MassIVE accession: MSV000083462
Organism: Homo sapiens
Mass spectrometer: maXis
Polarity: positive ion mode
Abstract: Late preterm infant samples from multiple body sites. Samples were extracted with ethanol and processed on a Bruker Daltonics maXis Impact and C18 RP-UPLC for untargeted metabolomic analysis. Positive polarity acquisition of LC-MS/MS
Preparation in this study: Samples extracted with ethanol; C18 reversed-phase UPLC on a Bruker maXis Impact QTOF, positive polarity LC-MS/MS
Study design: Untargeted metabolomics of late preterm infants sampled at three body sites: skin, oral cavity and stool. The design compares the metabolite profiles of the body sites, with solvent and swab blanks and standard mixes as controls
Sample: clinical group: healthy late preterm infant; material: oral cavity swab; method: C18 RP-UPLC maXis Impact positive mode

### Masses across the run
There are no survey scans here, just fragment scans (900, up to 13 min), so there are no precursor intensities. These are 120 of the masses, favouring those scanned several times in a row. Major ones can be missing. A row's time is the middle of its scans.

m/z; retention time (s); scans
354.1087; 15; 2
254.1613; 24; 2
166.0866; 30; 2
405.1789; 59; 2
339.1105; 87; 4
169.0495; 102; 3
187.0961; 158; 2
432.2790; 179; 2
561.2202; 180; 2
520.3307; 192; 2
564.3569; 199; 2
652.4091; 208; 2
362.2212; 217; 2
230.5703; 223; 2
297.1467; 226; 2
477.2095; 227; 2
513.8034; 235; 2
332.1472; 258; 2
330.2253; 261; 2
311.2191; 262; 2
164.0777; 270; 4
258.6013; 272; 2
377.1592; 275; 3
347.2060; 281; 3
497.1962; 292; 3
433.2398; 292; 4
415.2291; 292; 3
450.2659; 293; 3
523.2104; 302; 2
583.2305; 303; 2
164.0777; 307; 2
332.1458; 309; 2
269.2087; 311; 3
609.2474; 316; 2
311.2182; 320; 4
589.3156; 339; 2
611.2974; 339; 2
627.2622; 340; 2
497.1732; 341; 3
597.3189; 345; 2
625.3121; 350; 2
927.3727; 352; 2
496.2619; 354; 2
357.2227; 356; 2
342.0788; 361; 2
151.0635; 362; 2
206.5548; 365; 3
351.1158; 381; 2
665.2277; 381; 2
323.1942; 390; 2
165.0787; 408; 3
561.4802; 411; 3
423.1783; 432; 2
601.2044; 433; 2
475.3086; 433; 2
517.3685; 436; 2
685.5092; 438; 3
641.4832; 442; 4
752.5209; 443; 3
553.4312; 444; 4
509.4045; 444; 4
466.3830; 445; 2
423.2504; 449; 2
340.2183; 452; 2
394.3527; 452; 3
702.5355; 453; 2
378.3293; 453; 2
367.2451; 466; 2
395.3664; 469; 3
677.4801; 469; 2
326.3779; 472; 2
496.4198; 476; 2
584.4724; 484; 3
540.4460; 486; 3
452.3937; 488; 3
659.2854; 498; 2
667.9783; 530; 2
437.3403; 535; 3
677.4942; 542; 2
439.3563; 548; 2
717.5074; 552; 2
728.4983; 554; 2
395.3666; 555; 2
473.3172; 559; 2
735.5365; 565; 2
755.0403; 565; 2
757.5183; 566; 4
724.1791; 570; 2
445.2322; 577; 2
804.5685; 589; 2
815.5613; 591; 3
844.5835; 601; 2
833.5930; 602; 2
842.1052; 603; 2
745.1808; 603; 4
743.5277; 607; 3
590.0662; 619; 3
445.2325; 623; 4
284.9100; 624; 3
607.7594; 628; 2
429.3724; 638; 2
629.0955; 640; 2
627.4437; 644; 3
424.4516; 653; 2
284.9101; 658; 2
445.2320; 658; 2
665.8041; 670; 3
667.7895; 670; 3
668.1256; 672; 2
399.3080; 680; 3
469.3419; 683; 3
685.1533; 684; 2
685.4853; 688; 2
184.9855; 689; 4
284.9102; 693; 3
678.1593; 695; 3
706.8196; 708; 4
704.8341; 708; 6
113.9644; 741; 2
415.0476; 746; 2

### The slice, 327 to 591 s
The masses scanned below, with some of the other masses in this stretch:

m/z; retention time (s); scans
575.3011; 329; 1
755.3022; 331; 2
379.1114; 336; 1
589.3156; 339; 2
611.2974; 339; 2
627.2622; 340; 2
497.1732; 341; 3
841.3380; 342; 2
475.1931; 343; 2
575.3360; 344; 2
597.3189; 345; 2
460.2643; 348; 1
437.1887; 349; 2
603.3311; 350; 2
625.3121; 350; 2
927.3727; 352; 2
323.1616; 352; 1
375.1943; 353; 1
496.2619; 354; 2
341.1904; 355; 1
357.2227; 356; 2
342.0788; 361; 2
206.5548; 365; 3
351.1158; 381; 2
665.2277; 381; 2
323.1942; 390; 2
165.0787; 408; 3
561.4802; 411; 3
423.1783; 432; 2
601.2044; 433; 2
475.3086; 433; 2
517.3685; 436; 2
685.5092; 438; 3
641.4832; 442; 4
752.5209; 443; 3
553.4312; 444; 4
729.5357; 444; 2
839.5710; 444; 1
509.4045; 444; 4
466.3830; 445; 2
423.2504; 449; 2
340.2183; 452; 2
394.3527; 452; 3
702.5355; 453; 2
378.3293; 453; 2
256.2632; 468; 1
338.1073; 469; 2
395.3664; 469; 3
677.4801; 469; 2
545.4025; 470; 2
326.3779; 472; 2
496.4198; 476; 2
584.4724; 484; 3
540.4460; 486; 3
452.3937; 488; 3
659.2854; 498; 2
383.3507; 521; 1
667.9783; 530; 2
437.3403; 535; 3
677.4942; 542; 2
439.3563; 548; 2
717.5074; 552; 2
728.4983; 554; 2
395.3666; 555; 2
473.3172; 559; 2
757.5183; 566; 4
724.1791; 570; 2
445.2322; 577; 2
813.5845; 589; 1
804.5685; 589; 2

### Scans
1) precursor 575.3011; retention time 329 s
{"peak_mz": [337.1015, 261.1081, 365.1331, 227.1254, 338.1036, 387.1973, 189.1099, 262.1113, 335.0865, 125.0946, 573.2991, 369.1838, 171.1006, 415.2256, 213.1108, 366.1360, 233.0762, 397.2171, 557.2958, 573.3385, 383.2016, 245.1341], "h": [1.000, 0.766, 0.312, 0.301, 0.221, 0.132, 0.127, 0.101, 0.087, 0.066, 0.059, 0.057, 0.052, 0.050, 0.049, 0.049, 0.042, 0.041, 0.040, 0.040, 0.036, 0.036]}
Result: Ion formula probably C28H47O12+. This scan alone may not settle the call. Much of the strong signal is not assigned to this ion.

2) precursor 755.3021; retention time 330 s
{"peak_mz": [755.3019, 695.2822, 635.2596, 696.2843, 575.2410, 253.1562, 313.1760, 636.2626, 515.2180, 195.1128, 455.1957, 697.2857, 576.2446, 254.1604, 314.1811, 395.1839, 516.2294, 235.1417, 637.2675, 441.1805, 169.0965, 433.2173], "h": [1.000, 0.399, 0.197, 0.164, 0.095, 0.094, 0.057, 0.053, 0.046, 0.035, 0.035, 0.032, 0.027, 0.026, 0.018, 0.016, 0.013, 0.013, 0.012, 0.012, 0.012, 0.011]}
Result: Ion formula probably C34H52NaO17+. (p = 0.67).
Annotated peaks: 455.1957: C22H31O10+; 575.2410: C28H40NaO11+ loss of C6H12O6; 695.2822: C32H48NaO15+ loss of C2H4O2; 755.3019: C34H52NaO17+ precursor

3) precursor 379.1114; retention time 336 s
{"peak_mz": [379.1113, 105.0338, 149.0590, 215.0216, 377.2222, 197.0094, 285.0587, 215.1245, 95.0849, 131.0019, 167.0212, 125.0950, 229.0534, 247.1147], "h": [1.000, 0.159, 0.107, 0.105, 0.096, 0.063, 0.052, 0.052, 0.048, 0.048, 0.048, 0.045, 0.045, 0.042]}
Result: Ion formula probably C20H20NaO6+. This scan alone may not settle the call.

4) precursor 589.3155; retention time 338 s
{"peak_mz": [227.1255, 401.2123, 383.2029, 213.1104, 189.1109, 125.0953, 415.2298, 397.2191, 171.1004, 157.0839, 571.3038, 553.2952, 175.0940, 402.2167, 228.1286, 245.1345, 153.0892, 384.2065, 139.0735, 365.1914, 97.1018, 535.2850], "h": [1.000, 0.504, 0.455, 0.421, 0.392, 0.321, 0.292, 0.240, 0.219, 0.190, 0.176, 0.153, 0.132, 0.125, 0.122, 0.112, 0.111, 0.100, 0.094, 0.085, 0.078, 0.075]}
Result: Ion formula probably C29H49O12+. This ion alone may not settle the call. (p = 0.74).
Annotated peaks: 97.1018: C7H13+; 125.0953: C8H13O+; 139.0735: C8H11O2+; 153.0892: C9H13O2+; 157.0839: C8H13O3+; 171.1004: C9H15O3+; 189.1109: C9H17O4+; 213.1104: C11H17O4+; 227.1255: C12H19O4+; 245.1345: C19H17+; 365.1914: C20H29O6+; 383.2029: C20H31O7+; 397.2191: C21H33O7+ loss of C8H16O5; 401.2123: C20H33O8+ loss of C9H16O4; 415.2298: C21H35O8+ loss of C8H14O4; 535.2850: C29H43O9+ loss of 3 H2O; 553.2952: C29H45O10+ loss of 2 H2O; 571.3038: C29H47O11+ loss of H2O

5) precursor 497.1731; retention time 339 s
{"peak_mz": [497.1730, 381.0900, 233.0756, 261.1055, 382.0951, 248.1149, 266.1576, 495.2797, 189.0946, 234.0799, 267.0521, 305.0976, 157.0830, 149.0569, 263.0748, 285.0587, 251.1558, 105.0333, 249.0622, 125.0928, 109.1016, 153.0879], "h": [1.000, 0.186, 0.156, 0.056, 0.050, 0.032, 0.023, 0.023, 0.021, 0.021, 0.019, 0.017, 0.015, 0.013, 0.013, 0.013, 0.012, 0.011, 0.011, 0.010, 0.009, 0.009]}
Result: Ion C25H30NaO9+, likely [M+Na]+ of C25H30O9; structure open. (p = 0.87).
Annotated peaks: 105.0333: C7H5O+; 109.1016: C8H13+; 125.0928: C6H14NaO+; 149.0569: C7H10NaO2+; 153.0879: C7H14NaO2+; 157.0830: C6H14NaO3+; 233.0756: C11H14NaO4+; 249.0622: C9H13O8+; 267.0521: C12H11O7+; 305.0976: C14H18NaO6+ loss of C11H12O3; 381.0900: C19H18NaO7+ loss of C6H12O2; 497.1730: C25H30NaO9+ precursor

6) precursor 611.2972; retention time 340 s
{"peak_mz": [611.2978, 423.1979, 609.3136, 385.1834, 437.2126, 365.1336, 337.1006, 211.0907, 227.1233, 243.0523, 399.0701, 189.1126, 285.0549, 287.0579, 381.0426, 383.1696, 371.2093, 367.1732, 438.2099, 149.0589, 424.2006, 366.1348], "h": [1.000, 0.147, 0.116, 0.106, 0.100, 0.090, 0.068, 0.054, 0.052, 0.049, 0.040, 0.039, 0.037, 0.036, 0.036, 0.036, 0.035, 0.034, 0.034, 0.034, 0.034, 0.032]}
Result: Ion formula probably C29H48NaO12+.
Annotated peaks: 189.1126: C9H17O4+; 227.1233: C10H20NaO4+; 243.0523: C10H11O7+; 371.2093: C19H31O7+; 611.2978: C29H48NaO12+ precursor

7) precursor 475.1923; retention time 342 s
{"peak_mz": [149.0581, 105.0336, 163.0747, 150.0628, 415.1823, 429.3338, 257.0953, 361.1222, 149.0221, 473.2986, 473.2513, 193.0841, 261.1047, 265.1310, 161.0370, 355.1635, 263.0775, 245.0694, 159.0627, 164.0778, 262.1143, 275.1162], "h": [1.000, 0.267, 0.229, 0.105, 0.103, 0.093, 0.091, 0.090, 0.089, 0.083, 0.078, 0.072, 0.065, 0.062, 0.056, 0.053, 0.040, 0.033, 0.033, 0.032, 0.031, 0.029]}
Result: Comes out with scan 5, and the two masses fit one molecule, C25H30O9, as [M+Na]+ there and [M+H]+ here. So this ion is probably C25H31O9+.
Annotated peaks: 105.0336: C7H5O+; 149.0221: C8H5O3+; 149.0581: C9H9O2+; 163.0747: C10H11O2+; 193.0841: C11H13O3+; 257.0953: C19H13O+; 263.0775: C10H15O8+; 265.1310: C11H21O7+

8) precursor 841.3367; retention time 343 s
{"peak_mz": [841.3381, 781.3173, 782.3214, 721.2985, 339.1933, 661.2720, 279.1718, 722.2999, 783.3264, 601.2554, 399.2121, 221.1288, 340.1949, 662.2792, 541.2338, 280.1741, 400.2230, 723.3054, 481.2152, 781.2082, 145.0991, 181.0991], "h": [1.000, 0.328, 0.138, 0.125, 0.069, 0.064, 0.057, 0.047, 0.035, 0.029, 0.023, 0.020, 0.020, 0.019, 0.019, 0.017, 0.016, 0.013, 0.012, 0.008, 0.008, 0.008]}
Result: Neutral losses: C2H4O2 to 781.3173, C6H12O6 to 661.2720. Formula: undetermined. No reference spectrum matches.

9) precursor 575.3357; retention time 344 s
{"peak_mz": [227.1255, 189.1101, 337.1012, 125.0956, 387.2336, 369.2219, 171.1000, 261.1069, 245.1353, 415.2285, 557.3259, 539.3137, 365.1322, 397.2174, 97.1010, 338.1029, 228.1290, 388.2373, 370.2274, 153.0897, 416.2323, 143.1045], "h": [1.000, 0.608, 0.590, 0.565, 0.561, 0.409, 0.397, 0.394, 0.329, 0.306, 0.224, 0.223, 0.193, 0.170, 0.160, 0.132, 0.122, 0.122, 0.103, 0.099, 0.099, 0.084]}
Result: Ion formula probably C29H51O11+.
Annotated peaks: 97.1010: C7H13+; 125.0956: C8H13O+; 153.0897: C9H13O2+; 171.1000: C9H15O3+; 189.1101: C9H17O4+; 227.1255: C12H19O4+; 245.1353: C12H21O5+; 387.2336: C20H35O7+ loss of C9H16O4; 397.2174: C21H33O7+ loss of C8H18O4; 415.2285: C21H35O8+ loss of C8H16O3; 557.3259: C29H49O10+ loss of H2O

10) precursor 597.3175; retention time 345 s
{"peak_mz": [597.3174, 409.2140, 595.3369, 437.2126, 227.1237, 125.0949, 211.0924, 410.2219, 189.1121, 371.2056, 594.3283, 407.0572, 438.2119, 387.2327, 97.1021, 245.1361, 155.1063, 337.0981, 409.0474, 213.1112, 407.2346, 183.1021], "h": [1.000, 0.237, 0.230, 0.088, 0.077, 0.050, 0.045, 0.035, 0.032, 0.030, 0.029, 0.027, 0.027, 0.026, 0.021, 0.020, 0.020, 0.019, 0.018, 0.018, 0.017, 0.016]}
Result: Composition C29H50NaO11+; not identified further. This scan alone may not settle the call.

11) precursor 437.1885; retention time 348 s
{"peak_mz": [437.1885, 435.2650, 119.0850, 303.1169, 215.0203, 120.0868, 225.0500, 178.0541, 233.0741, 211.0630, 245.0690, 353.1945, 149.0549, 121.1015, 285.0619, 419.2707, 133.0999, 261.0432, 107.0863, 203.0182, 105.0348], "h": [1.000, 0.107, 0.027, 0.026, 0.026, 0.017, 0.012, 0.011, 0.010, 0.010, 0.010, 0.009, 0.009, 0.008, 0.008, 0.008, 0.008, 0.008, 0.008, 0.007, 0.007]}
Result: Ion formula probably C24H30NaO6+. This scan alone may not settle the call.

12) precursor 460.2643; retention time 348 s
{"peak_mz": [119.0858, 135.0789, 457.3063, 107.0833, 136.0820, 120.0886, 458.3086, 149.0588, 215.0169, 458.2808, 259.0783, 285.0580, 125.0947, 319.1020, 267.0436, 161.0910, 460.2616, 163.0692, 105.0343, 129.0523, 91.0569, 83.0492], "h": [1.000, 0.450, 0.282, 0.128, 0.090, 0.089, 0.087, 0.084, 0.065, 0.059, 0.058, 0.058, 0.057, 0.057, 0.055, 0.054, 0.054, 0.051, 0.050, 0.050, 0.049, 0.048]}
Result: Ion formula probably C26H38NO6+. This scan alone may not settle the call. (p = 0.83).
Annotated peaks: 83.0492: C5H7O+; 105.0343: C7H5O+; 119.0858: C9H11+; 125.0947: C8H13O+; 135.0789: C9H11O+; 149.0588: C9H9O2+

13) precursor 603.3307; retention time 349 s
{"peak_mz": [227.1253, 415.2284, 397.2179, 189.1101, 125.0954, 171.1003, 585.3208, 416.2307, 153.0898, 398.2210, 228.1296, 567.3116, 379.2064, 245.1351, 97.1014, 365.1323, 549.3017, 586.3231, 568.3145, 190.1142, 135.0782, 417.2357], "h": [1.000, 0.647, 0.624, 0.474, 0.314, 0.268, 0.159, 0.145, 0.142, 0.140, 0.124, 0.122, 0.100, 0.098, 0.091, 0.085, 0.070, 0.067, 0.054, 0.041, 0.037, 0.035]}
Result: Ion formula probably C30H51O12+. This ion alone may not settle the call. (p = 0.86).
Annotated peaks: 97.1014: C7H13+; 125.0954: C8H13O+; 153.0898: C9H13O2+; 171.1003: C9H15O3+; 189.1101: C9H17O4+; 227.1253: C12H19O4+; 397.2179: C21H33O7+; 415.2284: C21H35O8+ loss of C9H16O4; 549.3017: C30H45O9+ loss of 3 H2O; 567.3116: C30H47O10+ loss of 2 H2O; 585.3208: C30H49O11+ loss of H2O

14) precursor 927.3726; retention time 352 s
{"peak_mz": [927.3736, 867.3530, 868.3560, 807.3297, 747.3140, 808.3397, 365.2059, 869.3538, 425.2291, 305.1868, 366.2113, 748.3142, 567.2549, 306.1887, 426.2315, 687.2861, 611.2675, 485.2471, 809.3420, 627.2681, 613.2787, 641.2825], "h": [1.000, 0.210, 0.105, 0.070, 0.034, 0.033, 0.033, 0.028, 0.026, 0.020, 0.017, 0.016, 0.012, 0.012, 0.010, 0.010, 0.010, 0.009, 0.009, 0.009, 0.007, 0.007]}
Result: Neutral losses: C2H4O2 to 867.3530, C6H12O6 to 747.3140. Formula: undetermined. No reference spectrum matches.

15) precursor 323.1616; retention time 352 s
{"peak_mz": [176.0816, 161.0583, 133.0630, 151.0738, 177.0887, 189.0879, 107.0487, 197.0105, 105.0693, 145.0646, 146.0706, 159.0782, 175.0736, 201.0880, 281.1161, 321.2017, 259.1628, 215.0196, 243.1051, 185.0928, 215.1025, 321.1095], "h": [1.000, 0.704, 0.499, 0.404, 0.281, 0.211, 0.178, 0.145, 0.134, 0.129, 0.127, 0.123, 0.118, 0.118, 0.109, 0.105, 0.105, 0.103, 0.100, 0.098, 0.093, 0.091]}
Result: Ion formula probably C21H23O3+. This scan alone may not settle the call. (p = 0.87).
Annotated peaks: 105.0693: C8H9+; 107.0487: C7H7O+; 133.0630: C9H9O+ loss of C12H14O2; 145.0646: C10H9O+ loss of C11H14O2; 151.0738: C9H11O2+ loss of C12H12O; 161.0583: C10H9O2+ loss of C11H14O; 175.0736: C11H11O2+ loss of C10H12O; 281.1161: C18H17O3+ loss of C3H6

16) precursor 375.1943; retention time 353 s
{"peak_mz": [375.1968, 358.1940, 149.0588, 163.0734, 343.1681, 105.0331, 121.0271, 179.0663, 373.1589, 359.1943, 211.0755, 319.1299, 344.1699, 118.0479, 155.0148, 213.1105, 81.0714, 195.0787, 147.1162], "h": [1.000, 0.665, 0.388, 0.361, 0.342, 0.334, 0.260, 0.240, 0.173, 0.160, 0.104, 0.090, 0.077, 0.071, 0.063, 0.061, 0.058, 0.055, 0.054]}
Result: Neutral losses: CH4O to 343.1681, C4H8 to 319.1299. By mass alone: 118.0479 C4H8NO3+, 81.0714 C6H9+. Formula candidates: C17H31N2O5S+ 0.10; C23H28NaO3+ 0.09. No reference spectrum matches.

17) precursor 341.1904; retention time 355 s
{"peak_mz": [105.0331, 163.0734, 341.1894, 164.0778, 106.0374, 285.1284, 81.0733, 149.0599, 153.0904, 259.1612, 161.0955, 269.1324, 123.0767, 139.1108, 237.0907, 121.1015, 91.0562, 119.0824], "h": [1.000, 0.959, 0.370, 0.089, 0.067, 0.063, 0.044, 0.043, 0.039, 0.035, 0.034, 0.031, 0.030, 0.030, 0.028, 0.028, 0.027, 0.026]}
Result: Formula candidates: C17H29N2O3S+ 0.38. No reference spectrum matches.

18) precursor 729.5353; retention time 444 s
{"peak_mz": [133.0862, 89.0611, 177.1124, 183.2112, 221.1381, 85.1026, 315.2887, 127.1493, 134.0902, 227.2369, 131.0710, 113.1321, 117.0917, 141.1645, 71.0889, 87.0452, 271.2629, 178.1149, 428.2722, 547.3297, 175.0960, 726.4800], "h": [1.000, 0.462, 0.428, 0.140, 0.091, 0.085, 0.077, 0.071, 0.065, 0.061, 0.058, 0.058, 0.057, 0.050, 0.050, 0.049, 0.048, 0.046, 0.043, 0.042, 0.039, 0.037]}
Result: Tentatively CCCCCCCCCCCCCOCCOCCOCCOCCOCCOCCOCCOCCOCCOCCOCCOCCO or a related isomer (C37H76O13, [M+H]+). (p = 0.51). Class: Organooxygen compounds.
Structure candidates for C37H76O13 [M+H]+, most likely first: CCCCCCCCCCCCCOCCOCCOCCOCCOCCOCCOCCOCCOCCOCCOCCOCCO: 0.36; CC(C)CCCCCCCCCCOCCOCCOCCOCCOCCOCCOCCOCCOCCOCCOCCOCCO: 0.06; CCCCCCC(CCCCC)COCCOCCOCCOCCOCCOCCOCCOCCOCCOCCOCCOCCO: 0.05; CCCCCCCC(CCCCC)OCCOCCOCCOCCOCCOCCOCCOCCOCCOCCOCCOCCO: 0.04; not listed: 0.49
Annotated peaks: 85.1026: C6H13+; 87.0452: C4H7O2+; 89.0611: C4H9O2+; 113.1321: C8H17+; 117.0917: C6H13O2+; 127.1493: C9H19+; 131.0710: C6H11O3+; 133.0862: C6H13O3+; 141.1645: C10H21+; 177.1124: C8H17O4+; 183.2112: C13H27+; 221.1381: C10H21O5+; 227.2369: C15H31O+; 271.2629: C17H35O2+; 315.2887: C19H39O3+; 547.3297: C24H51O13+ loss of C13H26

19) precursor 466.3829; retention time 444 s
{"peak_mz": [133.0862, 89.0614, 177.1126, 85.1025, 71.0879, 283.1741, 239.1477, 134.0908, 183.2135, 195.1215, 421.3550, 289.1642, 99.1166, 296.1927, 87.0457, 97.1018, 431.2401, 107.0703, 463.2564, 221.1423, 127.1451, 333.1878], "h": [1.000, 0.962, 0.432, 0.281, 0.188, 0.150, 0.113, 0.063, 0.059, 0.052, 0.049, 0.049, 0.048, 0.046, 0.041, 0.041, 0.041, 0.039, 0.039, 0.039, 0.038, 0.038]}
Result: Ion formula probably C25H53O7+. The selected precursor is its M+1 isotope peak. (p = 0.53)

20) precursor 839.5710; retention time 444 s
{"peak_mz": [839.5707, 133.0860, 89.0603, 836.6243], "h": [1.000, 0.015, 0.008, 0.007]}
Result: Ion formula probably C41H84NaO15+. This scan alone may not settle the call. (p = 0.70).
Structure candidates for C41H84O15 [M+Na]+, most likely first: CCCCCCCCCCCCCOCCOCCOCCOCCOCCOCCOCCOCCOCCOCCOCCOCCOCCOCCO: 0.29; CC(C)CCCCCCCCCCOCCOCCOCCOCCOCCOCCOCCOCCOCCOCCOCCOCCOCCOCCO: 0.03; not listed: 0.68
Annotated peaks: 89.0603: C4H9O2+; 133.0860: C6H13O3+; 839.5707: C41H84NaO15+ precursor

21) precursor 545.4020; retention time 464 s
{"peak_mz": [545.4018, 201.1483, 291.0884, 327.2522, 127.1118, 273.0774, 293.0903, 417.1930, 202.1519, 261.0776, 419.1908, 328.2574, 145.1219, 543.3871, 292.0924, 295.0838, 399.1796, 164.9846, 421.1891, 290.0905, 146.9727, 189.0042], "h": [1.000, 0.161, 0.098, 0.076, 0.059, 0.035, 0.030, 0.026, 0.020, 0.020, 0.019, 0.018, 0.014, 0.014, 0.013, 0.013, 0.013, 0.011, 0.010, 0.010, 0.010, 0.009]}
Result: Ion formula probably C28H58NaO8+. This ion alone may not settle the call. (p = 0.62).
Annotated peaks: 127.1118: C8H15O+; 145.1219: C8H17O2+; 201.1483: C11H21O3+; 327.2522: C17H36NaO4+; 545.4018: C28H58NaO8+ precursor

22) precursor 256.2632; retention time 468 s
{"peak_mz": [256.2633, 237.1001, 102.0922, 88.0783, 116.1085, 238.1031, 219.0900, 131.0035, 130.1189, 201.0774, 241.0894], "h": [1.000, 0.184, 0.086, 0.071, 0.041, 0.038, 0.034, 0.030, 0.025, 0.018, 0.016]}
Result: Composition C16H34NO+; not identified further. This scan alone may not settle the call.

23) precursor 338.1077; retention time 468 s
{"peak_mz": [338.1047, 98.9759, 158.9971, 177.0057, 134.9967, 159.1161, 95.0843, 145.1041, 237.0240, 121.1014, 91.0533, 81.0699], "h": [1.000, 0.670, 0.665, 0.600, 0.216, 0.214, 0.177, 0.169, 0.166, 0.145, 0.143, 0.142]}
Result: Formula candidates: C16H20NO5S+ 0.28. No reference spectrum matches.

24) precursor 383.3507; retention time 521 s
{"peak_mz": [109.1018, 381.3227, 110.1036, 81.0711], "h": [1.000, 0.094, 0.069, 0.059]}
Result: Ion C24H47O3+, likely [M+H]+ of C24H46O3; structure open. (p = 0.85).
Annotated peaks: 81.0711: C6H9+; 109.1018: C8H13+

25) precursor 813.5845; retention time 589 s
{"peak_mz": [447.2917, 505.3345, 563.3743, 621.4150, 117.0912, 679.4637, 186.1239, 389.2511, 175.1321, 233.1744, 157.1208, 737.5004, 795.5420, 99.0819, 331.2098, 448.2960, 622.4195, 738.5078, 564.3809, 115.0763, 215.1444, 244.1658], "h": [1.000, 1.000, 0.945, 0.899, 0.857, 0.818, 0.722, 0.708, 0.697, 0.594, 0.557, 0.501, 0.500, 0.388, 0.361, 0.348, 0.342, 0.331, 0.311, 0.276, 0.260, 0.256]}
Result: By mass alone: 99.0819 C6H11O+. Formula: undetermined. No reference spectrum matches.

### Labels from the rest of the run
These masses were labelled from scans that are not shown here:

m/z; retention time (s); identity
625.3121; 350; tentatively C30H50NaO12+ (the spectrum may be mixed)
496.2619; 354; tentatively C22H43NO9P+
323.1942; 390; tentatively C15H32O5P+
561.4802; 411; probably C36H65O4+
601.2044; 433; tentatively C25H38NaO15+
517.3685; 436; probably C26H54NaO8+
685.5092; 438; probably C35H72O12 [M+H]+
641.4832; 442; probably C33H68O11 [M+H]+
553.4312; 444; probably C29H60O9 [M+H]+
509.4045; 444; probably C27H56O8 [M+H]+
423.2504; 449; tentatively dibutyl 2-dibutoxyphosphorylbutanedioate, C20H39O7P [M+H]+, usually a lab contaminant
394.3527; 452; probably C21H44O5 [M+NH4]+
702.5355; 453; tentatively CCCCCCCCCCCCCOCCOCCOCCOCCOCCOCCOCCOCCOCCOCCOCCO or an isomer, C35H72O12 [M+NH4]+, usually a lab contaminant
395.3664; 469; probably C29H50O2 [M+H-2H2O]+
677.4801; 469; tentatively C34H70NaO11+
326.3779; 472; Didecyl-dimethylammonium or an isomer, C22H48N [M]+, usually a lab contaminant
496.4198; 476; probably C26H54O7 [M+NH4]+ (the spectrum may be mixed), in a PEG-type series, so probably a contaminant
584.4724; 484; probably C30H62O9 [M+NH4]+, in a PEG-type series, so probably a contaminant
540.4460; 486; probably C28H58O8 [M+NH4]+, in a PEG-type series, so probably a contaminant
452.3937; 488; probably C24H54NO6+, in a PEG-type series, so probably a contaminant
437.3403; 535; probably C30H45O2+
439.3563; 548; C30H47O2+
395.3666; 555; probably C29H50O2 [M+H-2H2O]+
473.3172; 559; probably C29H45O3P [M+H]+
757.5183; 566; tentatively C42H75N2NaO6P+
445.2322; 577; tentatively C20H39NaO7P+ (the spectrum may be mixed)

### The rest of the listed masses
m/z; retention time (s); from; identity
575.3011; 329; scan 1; tentatively C28H47O12+ (the spectrum may be mixed)
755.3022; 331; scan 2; tentatively C34H52NaO17+
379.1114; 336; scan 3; tentatively C20H20NaO6+
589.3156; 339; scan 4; tentatively C29H49O12+
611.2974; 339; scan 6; tentatively C29H48NaO12+
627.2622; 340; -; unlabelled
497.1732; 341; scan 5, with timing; probably [M+Na]+ of the molecule that gives 475.1931 (C25H30O9)
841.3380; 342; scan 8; unlabelled
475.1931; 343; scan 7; probably C25H30O9 [M+H]+
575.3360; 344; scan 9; tentatively C29H51O11+
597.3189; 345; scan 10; probably C29H50NaO11+
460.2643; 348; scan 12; tentatively C26H38NO6+
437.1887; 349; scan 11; tentatively C24H30NaO6+
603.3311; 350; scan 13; tentatively C30H51O12+
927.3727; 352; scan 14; unlabelled
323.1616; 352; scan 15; tentatively C21H23O3+
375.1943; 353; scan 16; unlabelled
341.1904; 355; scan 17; unlabelled
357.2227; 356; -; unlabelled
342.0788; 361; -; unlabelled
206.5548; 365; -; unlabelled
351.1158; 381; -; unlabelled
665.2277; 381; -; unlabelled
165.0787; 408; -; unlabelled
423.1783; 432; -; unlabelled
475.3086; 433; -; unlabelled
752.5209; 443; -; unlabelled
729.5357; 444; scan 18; tentatively CCCCCCCCCCCCCOCCOCCOCCOCCOCCOCCOCCOCCOCCOCCOCCOCCO or an isomer, C37H76O13 [M+H]+, usually a lab contaminant
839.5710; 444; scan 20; tentatively C41H84NaO15+
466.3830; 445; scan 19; perhaps an isotope peak of C25H53O7+
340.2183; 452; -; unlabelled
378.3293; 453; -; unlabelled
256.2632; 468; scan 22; probably C16H34NO+
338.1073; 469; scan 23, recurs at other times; unlabelled (perhaps background, or a peak's tail)
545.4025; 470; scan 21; tentatively C28H58NaO8+
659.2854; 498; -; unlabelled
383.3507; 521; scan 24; probably C24H46O3 [M+H]+
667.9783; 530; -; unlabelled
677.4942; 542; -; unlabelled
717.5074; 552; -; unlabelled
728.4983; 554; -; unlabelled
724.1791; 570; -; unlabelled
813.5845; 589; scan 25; unlabelled
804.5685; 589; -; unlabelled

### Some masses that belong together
- At 343 s, 2 masses probably come from one molecule, C25H30O9: 475.1931 [M+H]+ and 497.1732 [M+Na]+.